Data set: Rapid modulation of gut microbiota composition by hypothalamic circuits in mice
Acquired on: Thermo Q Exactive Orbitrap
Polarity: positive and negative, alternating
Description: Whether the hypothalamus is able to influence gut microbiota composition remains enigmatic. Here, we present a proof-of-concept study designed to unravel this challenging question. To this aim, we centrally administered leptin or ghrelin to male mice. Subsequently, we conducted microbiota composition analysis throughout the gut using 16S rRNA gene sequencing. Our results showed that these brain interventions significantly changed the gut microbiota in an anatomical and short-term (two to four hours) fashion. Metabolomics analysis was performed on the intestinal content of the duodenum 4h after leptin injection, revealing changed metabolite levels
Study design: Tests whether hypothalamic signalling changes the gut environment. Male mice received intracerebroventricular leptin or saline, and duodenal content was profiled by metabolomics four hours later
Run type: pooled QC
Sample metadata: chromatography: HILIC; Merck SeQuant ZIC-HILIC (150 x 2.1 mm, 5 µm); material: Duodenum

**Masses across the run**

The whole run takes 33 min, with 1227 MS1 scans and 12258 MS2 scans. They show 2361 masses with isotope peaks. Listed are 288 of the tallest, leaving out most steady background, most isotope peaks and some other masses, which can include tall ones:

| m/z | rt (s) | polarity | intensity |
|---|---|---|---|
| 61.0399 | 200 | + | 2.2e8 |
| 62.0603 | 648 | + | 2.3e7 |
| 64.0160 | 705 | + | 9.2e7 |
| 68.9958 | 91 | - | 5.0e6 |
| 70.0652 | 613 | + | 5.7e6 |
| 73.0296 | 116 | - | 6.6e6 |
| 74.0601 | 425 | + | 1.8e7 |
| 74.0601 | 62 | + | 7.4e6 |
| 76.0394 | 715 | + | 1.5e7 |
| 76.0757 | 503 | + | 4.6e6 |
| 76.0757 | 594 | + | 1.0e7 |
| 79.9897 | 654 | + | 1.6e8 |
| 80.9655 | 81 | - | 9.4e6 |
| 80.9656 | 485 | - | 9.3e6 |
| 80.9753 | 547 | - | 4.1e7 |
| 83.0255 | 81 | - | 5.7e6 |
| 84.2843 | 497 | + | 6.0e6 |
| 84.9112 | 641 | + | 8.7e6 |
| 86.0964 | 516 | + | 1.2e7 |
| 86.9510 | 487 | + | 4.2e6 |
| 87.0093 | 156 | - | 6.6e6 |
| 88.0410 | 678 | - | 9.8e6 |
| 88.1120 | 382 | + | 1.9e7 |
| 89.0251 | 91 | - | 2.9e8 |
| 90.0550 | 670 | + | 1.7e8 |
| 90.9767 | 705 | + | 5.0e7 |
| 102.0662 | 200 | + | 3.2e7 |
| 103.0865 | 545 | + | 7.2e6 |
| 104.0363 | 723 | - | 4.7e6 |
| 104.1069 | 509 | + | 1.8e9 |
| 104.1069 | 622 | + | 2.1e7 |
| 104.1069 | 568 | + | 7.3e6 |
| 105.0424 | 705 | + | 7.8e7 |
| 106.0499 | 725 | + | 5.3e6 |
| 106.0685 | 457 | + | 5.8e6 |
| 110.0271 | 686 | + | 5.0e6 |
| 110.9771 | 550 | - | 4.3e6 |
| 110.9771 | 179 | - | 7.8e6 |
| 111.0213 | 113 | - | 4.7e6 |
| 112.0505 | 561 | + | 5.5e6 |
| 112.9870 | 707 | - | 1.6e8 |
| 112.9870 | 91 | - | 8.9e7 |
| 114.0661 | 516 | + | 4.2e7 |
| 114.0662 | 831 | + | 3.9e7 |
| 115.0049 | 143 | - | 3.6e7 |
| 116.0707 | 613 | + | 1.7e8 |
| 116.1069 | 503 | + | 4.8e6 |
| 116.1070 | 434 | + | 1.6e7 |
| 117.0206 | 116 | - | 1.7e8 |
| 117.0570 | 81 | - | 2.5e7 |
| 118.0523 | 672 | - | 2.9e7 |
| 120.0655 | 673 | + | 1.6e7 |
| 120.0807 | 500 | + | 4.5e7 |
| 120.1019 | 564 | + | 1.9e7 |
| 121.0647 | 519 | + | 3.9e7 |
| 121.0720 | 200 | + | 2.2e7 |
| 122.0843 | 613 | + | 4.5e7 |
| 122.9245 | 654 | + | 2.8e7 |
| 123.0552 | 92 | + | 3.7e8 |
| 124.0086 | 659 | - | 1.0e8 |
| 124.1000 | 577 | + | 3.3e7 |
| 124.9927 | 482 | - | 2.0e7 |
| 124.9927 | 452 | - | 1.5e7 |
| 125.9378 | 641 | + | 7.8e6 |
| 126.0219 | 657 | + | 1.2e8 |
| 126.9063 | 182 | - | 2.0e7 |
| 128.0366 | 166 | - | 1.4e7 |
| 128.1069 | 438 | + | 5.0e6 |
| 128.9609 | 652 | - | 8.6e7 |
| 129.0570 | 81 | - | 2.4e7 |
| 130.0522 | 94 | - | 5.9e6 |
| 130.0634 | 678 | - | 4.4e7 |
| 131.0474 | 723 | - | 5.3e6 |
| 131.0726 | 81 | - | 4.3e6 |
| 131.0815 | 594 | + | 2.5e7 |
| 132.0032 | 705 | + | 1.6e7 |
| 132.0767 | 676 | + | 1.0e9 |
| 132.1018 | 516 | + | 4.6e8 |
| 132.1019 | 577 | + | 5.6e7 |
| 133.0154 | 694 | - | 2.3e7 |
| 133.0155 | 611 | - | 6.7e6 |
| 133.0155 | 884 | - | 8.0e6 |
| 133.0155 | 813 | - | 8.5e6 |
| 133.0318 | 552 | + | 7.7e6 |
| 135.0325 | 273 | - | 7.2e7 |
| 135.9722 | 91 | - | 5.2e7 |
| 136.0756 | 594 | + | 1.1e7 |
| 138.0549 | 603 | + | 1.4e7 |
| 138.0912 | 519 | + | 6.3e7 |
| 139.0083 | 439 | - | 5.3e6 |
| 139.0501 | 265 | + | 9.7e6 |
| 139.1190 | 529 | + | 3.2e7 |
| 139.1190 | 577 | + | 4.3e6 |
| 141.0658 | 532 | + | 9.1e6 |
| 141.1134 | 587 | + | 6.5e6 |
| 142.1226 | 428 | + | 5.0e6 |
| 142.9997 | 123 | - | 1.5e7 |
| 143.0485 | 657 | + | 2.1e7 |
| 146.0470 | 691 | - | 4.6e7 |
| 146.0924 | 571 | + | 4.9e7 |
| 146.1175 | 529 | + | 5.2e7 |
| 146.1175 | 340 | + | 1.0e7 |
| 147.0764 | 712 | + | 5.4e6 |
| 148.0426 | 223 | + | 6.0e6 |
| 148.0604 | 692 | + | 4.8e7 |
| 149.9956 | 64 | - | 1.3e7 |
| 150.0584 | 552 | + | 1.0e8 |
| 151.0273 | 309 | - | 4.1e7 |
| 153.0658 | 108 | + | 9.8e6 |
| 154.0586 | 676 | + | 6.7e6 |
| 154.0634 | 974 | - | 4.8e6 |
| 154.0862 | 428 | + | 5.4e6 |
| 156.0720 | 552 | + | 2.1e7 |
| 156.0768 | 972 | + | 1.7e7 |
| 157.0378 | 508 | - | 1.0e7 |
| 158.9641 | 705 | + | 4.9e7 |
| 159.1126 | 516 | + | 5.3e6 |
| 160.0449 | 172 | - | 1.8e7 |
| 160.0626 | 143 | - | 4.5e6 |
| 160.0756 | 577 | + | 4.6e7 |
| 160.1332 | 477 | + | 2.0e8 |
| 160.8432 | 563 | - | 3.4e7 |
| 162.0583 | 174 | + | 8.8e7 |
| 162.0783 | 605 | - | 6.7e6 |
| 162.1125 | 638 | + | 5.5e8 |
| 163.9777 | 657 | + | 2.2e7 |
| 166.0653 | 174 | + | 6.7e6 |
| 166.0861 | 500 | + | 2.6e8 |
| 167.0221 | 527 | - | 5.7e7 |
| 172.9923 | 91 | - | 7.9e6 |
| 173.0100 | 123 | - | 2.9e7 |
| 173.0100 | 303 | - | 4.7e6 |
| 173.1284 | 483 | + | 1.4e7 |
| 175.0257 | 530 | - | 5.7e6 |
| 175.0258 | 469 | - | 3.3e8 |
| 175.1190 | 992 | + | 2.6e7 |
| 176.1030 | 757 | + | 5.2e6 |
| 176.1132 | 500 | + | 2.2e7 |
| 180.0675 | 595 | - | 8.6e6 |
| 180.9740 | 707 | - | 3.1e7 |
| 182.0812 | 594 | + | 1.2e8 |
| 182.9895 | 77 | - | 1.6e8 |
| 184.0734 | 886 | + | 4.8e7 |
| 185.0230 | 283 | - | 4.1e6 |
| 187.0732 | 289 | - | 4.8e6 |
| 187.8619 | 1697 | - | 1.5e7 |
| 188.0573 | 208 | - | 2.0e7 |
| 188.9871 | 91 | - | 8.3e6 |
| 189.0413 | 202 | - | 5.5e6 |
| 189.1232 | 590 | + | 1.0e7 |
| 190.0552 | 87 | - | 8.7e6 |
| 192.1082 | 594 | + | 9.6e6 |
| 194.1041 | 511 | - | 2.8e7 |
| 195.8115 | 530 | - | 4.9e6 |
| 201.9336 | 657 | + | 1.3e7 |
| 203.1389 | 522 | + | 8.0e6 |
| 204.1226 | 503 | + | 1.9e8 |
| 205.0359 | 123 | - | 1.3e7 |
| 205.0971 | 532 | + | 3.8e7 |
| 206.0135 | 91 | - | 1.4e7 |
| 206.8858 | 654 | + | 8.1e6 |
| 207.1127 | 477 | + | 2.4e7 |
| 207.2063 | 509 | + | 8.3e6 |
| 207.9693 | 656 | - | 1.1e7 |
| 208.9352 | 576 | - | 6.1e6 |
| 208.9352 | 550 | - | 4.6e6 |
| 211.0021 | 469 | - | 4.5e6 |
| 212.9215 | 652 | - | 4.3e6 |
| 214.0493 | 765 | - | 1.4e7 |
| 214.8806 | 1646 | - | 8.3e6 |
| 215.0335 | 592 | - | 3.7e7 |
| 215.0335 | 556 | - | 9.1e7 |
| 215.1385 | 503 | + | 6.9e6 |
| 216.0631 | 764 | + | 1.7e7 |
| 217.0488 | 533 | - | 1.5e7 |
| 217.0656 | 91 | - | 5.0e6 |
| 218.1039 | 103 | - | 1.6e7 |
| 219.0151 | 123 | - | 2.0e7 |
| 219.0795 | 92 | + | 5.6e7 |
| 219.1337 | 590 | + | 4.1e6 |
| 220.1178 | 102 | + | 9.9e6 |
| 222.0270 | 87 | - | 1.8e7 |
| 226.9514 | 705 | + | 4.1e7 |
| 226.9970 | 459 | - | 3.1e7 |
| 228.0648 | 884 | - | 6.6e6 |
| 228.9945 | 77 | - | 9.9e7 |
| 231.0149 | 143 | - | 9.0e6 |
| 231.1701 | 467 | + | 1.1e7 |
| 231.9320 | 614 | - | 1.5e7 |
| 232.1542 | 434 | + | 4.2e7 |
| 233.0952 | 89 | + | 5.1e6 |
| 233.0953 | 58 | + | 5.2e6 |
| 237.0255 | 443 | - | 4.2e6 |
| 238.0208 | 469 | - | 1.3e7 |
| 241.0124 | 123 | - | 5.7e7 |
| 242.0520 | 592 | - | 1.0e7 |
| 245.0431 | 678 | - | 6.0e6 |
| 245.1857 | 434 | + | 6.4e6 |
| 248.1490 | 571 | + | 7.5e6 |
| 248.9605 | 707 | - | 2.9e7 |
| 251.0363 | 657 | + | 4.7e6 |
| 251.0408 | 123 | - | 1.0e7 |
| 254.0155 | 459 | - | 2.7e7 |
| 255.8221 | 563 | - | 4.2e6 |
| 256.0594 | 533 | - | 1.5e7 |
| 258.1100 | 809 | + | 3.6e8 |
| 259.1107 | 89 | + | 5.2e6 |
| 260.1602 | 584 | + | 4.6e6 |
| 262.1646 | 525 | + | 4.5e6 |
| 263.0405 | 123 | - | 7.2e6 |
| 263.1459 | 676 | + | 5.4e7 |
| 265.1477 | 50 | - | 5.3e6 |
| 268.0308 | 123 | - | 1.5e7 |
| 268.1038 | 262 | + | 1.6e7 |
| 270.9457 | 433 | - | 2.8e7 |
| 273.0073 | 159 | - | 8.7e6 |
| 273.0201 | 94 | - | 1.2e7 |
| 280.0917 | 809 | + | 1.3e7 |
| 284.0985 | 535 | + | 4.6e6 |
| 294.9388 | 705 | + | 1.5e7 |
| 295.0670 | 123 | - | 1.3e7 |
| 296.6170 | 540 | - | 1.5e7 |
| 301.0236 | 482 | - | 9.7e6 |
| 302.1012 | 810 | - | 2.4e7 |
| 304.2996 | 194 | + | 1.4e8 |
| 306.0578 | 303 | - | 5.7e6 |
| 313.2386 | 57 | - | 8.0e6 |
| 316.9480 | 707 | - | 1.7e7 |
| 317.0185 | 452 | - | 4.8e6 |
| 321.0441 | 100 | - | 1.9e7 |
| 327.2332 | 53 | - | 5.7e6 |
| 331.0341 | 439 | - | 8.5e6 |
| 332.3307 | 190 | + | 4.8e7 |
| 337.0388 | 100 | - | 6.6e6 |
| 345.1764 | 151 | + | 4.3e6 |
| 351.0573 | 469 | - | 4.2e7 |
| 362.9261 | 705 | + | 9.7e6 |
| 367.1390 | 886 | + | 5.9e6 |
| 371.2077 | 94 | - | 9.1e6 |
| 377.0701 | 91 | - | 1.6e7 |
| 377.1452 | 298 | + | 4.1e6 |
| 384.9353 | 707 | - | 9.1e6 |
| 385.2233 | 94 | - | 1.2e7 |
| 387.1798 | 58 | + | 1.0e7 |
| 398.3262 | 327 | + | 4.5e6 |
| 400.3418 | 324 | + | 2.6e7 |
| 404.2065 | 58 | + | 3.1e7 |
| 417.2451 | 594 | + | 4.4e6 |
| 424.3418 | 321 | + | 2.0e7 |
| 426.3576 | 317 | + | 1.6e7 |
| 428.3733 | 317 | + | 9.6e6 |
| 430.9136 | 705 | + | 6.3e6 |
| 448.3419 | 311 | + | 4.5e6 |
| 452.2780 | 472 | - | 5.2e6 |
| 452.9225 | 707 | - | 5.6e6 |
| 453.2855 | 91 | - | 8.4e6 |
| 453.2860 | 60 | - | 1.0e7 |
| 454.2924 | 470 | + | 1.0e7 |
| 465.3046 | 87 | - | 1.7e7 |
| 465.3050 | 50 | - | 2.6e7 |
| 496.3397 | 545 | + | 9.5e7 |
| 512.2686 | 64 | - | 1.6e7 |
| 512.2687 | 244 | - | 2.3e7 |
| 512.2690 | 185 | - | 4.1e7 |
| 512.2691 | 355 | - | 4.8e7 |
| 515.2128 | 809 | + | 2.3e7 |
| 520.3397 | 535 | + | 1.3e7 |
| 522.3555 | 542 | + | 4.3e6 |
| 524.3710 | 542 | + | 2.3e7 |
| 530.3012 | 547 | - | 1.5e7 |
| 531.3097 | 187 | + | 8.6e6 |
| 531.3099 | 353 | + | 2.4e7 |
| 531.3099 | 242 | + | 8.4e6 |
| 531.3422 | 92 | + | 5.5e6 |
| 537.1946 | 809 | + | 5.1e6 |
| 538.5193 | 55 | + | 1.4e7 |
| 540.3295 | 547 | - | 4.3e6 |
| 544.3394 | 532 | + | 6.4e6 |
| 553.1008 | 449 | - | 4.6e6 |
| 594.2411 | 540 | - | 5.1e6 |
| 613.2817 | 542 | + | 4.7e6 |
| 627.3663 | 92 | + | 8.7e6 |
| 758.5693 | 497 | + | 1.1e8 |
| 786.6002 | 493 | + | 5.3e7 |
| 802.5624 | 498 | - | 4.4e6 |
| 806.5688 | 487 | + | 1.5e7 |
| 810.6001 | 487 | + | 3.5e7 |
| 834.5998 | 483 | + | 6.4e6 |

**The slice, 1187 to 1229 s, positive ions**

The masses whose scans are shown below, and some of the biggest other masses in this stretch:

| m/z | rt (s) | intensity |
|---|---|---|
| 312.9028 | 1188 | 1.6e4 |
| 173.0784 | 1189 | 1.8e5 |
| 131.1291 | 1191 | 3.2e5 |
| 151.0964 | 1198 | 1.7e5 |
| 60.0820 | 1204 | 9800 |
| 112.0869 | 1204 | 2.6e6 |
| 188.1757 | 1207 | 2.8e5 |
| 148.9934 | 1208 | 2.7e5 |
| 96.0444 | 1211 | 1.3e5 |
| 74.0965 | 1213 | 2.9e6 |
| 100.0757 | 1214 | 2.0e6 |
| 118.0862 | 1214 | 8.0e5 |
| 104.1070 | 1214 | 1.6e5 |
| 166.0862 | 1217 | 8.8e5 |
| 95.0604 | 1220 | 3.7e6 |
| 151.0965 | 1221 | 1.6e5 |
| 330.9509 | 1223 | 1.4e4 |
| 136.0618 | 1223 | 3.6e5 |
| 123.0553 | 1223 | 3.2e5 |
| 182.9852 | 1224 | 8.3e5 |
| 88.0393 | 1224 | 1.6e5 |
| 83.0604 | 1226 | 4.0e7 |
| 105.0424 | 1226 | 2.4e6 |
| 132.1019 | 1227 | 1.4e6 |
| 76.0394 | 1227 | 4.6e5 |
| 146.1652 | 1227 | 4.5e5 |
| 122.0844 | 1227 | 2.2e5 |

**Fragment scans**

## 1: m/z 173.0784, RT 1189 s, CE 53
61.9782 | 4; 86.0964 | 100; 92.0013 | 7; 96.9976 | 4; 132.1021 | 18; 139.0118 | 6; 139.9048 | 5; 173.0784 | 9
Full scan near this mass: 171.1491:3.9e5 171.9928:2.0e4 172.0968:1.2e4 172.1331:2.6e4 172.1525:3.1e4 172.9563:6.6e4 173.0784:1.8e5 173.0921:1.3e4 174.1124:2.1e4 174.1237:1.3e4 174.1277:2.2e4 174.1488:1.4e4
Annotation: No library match. No confident formula.

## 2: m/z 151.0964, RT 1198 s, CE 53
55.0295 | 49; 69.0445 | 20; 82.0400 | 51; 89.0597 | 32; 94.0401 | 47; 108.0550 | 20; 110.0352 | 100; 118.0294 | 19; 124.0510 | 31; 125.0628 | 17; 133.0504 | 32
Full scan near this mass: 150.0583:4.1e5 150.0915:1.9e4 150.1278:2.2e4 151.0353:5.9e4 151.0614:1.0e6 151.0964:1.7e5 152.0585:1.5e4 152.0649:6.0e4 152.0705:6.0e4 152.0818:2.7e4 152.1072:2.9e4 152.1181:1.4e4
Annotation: Ion C6H15O4+, likely [M+H]+ of C6H14O4; structure open. The spectrum may be mixed.

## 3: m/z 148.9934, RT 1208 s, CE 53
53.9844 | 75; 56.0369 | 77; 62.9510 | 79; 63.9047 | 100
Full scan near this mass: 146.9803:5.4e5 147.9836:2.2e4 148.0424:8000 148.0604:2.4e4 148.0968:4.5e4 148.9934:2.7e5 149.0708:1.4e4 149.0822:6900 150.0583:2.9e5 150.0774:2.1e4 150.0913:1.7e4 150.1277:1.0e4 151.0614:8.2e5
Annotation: Likely inorganic or metal-containing ion. Confidence 0.65.

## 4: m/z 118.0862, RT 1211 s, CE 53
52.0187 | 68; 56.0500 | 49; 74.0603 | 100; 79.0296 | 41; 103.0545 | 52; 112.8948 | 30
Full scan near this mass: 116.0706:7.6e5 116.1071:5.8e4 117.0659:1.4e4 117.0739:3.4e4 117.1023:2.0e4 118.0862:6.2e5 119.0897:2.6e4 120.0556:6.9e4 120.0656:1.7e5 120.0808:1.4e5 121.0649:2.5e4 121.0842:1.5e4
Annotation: The ion is C5H12NO2+. Confidence 0.99.
Peak formulas, by exact mass:
52.0187: C3H2N+
56.0500: C3H6N+ (loss of C2H6O2)
74.0603: C3H8NO+ (loss of C2H4O)

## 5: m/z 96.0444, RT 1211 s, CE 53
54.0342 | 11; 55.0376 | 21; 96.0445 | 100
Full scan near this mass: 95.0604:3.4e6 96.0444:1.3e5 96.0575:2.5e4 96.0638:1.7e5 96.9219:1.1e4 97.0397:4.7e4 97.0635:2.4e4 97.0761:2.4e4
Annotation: The ion is C5H6NO+. The spectrum may be mixed.

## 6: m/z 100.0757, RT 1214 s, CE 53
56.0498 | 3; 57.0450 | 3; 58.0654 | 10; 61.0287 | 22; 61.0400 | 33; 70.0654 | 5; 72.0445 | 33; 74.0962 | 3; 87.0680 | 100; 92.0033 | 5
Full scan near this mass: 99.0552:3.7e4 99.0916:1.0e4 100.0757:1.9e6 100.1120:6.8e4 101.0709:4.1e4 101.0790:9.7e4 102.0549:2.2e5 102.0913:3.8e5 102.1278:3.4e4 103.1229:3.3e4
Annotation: The ion is C5H10NO+. Confidence 0.90.
Peak formulas, by exact mass:
58.0654: C3H8N+ (loss of C2H2O)
70.0654: C4H8N+ (loss of CH2O)
72.0445: C3H6NO+ (loss of C2H4)

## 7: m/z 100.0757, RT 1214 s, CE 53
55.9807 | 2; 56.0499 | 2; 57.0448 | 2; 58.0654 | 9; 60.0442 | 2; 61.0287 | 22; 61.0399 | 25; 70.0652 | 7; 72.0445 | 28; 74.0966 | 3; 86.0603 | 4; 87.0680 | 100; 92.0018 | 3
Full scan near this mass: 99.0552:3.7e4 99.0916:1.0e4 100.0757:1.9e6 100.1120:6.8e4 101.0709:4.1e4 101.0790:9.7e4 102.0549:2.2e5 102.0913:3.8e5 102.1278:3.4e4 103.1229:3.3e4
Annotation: The ion is C5H10NO+. Confidence 0.90.
Peak formulas, by exact mass:
58.0654: C3H8N+ (loss of C2H2O)
70.0652: C4H8N+ (loss of CH2O)
72.0445: C3H6NO+ (loss of C2H4)
86.0603: C4H8NO+ (loss of CH2)

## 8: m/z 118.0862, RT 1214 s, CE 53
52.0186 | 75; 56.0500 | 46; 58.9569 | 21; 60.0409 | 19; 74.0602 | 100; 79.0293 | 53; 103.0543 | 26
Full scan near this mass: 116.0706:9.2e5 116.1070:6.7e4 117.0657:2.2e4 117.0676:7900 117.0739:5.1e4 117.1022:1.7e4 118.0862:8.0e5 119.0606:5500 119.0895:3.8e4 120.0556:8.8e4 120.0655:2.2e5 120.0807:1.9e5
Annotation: The ion is C5H12NO2+. Confidence 0.99.
Peak formulas, by exact mass:
52.0186: C3H2N+
56.0500: C3H6N+ (loss of C2H6O2)
74.0602: C3H8NO+ (loss of C2H4O)

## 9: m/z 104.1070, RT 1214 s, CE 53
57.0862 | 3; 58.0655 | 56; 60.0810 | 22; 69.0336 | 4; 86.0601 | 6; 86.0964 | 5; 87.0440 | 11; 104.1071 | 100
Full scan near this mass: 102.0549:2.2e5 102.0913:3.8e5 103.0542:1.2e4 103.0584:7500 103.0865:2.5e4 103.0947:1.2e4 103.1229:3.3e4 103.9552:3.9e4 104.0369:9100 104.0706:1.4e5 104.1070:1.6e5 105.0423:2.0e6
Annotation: The ion is C5H14NO+. Confidence 1.00. Class: Organonitrogen compounds.
Peak formulas, by exact mass:
58.0655: C3H8N+ (loss of C2H6O)
60.0810: C3H10N+ (loss of C2H4O)
86.0964: C5H12N+ (loss of H2O)
104.1071: precursor

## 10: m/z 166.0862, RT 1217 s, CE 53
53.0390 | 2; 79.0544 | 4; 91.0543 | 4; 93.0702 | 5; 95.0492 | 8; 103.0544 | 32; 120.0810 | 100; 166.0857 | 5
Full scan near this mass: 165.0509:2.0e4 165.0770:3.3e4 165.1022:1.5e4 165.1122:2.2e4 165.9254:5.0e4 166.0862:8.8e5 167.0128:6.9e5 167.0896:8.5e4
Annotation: [M+H]+ of Phenylalanine (C9H11NO2); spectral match. NC(Cc1ccccc1)C(=O)O. (Organic acids and derivatives > Carboxylic acids and derivatives).
Peak formulas, by exact mass:
53.0390: C4H5+ (loss of C5H7NO2)
79.0544: C6H7+ (loss of C3H5NO2)
91.0543: C7H7+ benzyl/tropylium
93.0702: C7H9+ (loss of C2H3NO2)
95.0492: C6H7O+ (loss of C3H5NO)
103.0544: C8H7+ (loss of CH5NO2)
120.0810: C8H10N+ phenylalanine immonium
166.0857: precursor

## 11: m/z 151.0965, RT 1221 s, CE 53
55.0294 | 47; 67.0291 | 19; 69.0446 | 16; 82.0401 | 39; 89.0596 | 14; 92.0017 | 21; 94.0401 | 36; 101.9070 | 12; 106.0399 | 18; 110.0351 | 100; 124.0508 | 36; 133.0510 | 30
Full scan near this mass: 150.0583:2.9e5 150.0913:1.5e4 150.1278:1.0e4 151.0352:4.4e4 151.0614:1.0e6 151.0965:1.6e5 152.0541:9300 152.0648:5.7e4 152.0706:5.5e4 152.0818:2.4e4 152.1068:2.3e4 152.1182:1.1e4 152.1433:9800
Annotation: The ion is C6H15O4+. The spectrum may be mixed.

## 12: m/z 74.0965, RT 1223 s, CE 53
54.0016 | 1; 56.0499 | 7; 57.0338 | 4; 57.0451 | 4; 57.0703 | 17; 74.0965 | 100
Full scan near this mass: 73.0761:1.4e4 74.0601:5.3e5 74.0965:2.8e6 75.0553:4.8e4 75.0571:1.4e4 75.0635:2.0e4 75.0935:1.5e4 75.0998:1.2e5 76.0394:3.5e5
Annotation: The ion is C4H12N+. Confidence 1.00. Class: Organonitrogen compounds.
Peak formulas, by exact mass:
57.0703: C4H9+ (loss of NH3)
74.0965: precursor

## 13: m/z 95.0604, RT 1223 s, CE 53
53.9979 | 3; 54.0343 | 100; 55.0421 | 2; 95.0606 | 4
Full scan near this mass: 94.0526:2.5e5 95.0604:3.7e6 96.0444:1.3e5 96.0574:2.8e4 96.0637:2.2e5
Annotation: The ion is C5H7N2+. May be an in-source fragment. Confidence 1.00.
Peak formulas, by exact mass:
54.0343: C3H4N+ (loss of C2H3N)
95.0606: precursor

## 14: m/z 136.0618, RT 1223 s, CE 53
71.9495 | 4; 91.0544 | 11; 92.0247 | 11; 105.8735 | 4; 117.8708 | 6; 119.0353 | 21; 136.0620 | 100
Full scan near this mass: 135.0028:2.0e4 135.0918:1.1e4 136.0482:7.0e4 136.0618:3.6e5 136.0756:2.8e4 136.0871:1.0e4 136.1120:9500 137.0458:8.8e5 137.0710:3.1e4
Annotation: The ion is C5H6N5+. Confidence 1.00.
Peak formulas, by exact mass:
92.0247: C4H2N3+ (loss of CH4N2)
119.0353: C5H3N4+ (loss of NH3)
136.0620: precursor

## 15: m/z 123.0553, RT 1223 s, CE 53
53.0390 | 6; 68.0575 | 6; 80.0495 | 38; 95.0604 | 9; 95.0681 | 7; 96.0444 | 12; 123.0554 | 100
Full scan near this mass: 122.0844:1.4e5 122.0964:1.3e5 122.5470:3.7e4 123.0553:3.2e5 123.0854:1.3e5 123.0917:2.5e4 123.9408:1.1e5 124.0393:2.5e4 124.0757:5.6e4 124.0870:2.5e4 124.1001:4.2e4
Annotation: Likely Nicotinamide, NC(=O)c1cccnc1 (C6H6N2O, [M+H]+). Confidence 0.87. Class: Pyridines and derivatives.
Chance of each structure for C6H6N2O [M+H]+:
Nicotinamide, NC(=O)c1cccnc1 87%
Isonicotinamide, NC(=O)c1ccncc1 4%
something else 9%
Peak formulas, by exact mass:
53.0390: C4H5+ (loss of C2H2N2O)
80.0495: C5H6N+ (loss of HNCO)
95.0604: C5H7N2+ (loss of CO)
96.0444: C5H6NO+ (loss of HCN)
123.0554: precursor

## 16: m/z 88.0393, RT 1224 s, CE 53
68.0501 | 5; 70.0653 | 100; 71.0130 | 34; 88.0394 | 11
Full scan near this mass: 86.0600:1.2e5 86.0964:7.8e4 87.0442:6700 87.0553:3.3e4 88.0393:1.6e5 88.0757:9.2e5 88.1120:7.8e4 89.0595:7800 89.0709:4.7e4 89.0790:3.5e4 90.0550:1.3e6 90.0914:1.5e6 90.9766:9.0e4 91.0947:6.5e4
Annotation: The ion is C3H6NO2+. The spectrum may be mixed.

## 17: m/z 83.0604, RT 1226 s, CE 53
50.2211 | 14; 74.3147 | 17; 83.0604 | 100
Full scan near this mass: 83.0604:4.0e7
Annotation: The ion is C4H7N2+. A better scan would help confirm this.

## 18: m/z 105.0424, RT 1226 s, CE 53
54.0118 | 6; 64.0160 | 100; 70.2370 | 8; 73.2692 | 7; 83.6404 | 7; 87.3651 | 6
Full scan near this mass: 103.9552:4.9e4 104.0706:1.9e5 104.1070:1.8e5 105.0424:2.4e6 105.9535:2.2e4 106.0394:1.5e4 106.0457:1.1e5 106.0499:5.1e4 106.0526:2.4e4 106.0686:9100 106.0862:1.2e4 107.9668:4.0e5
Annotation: The ion is C4H6N2Na+. This ion alone may not settle the call. Confidence 0.95.
Peak formulas, by exact mass:
64.0160: C2H3NNa+ (loss of C2H3N)

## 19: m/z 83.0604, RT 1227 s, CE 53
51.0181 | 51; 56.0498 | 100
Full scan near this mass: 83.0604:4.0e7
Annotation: Ion C4H7N2+, likely [M+H]+ of C4H6N2; structure open. A better scan would help confirm this. Confidence 0.70.
Chance of each structure for C4H6N2 [M+H]+:
Fomepizole, Cc1cn[nH]c1 19%
1-Methylimidazole, Cn1ccnc1 5%
something else 76%
Peak formulas, by exact mass:
56.0498: C3H6N+ (loss of HCN)

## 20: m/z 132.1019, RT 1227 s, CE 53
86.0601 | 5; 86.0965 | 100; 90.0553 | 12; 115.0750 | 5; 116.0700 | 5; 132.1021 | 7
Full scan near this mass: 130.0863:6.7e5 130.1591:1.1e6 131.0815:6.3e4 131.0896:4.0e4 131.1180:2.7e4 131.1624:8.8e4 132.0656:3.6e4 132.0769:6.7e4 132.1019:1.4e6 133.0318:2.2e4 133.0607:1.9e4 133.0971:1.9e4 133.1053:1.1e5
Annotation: Ion C6H14NO2+, likely [M+H]+ of C6H13NO2; structure open. Confidence 0.89. Class: Carboxylic acids and derivatives.
Chance of each structure for C6H13NO2 [M+H]+:
2-(propylamino)propanoic acid, CCCNC(C)C(=O)O 7%
Leucine, CC(C)CC(N)C(=O)O 3%
something else 90%
Peak formulas, by exact mass:
86.0601: C4H8NO+ (loss of C2H6O)
86.0965: C5H12N+ (loss of CH2O2)
90.0553: C3H8NO2+ (loss of C3H6)
115.0750: C6H11O2+ (loss of NH3)
116.0700: C5H10NO2+ (loss of CH4)
132.1021: precursor

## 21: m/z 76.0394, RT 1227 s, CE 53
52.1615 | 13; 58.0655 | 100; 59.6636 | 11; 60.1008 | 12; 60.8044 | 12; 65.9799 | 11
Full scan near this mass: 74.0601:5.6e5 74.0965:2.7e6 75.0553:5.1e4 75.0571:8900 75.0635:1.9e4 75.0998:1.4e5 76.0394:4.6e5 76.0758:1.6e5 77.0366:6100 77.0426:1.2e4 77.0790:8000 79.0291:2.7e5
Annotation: Ion formula probably C2H6NO2+. A better scan would help confirm this. Some main peaks are unassigned, so the spectrum may be mixed.

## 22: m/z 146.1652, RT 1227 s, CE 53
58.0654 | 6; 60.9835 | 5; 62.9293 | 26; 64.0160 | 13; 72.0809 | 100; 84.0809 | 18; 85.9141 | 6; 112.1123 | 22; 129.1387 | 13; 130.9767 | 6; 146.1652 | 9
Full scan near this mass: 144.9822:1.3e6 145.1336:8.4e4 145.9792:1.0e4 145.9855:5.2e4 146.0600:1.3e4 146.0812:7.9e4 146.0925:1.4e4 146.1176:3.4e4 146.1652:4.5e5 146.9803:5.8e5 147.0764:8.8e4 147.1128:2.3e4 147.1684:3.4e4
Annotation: [M+H]+ of spermidine (C7H19N3); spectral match. NCCCCNCCCN. (Organonitrogen compounds).
Peak formulas, by exact mass:
58.0654: C3H8N+ (loss of C4H12N2)
72.0809: C4H10N+ (loss of C3H10N2)
129.1387: C7H17N2+ (loss of NH3)
146.1652: precursor

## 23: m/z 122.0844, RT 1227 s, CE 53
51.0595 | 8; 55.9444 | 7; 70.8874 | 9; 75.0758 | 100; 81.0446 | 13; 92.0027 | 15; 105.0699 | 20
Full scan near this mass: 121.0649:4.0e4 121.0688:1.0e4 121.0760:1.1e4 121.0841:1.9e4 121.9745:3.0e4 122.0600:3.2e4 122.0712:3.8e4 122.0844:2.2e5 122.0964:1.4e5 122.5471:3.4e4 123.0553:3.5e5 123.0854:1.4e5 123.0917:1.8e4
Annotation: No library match. No confident formula. Low-mass fragments fit 81.0446 C4H5N2+. The spectrum may be mixed.

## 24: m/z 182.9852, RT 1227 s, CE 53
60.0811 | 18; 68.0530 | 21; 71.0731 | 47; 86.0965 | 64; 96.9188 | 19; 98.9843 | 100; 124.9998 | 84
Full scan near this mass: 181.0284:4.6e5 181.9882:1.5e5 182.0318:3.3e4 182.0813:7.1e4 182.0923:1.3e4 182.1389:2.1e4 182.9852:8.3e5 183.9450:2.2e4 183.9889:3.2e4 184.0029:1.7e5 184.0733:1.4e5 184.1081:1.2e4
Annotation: Likely inorganic or metal-containing ion. A better scan would help confirm this. Confidence 0.78.

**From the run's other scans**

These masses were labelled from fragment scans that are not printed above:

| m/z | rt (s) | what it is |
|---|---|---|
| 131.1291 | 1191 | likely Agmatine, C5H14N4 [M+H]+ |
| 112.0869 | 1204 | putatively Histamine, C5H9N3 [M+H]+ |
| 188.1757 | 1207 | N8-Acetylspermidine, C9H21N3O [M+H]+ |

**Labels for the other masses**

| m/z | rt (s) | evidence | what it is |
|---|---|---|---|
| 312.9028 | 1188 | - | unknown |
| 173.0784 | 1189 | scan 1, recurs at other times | unknown (perhaps background, or a peak's tail) |
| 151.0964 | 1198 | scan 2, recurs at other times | probably C6H14O4 [M+H]+ (the spectrum may be mixed) (perhaps background, or a peak's tail) |
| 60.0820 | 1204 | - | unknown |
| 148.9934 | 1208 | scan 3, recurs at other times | probably an inorganic or metal-containing ion (perhaps background, or a peak's tail) |
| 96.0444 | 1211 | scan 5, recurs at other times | probably C5H6NO+ (the spectrum may be mixed) (perhaps background, or a peak's tail) |
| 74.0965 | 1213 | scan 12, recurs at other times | C4H12N+ (perhaps background, or a peak's tail) |
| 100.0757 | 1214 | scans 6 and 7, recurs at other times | C5H10NO+ (perhaps background, or a peak's tail) |
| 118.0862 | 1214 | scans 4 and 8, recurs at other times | C5H12NO2+ (perhaps background, or a peak's tail) |
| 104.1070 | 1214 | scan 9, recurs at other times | C5H14NO+ (perhaps background, or a peak's tail) |
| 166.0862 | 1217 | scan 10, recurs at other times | putatively Phenylalanine, C9H11NO2 [M+H]+ (perhaps background, or a peak's tail) |
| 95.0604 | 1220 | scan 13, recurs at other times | C5H7N2+ (perhaps background, or a peak's tail) |
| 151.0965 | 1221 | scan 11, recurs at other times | probably C6H15O4+ (the spectrum may be mixed) (perhaps background, or a peak's tail) |
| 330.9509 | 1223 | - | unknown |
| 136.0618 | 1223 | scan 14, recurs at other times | C5H6N5+ (perhaps background, or a peak's tail) |
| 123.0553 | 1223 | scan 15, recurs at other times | likely Nicotinamide, C6H6N2O [M+H]+ (perhaps background, or a peak's tail) |
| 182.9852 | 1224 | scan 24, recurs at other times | probably an inorganic or metal-containing ion (perhaps background, or a peak's tail) |
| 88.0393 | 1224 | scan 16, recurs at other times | probably C3H6NO2+ (the spectrum may be mixed) (perhaps background, or a peak's tail) |
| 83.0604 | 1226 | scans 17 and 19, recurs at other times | probably C4H6N2 [M+H]+ (perhaps background, or a peak's tail) |
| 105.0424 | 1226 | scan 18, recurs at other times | probably C4H6N2Na+ (perhaps background, or a peak's tail) |
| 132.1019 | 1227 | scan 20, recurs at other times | probably C6H13NO2 [M+H]+ (perhaps background, or a peak's tail) |
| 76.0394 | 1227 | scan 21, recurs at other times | tentatively C2H6NO2+ (the spectrum may be mixed) (perhaps background, or a peak's tail) |
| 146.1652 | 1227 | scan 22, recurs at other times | putatively spermidine, C7H19N3 [M+H]+ (perhaps background, or a peak's tail) |
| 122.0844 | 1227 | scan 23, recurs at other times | unknown (perhaps background, or a peak's tail) |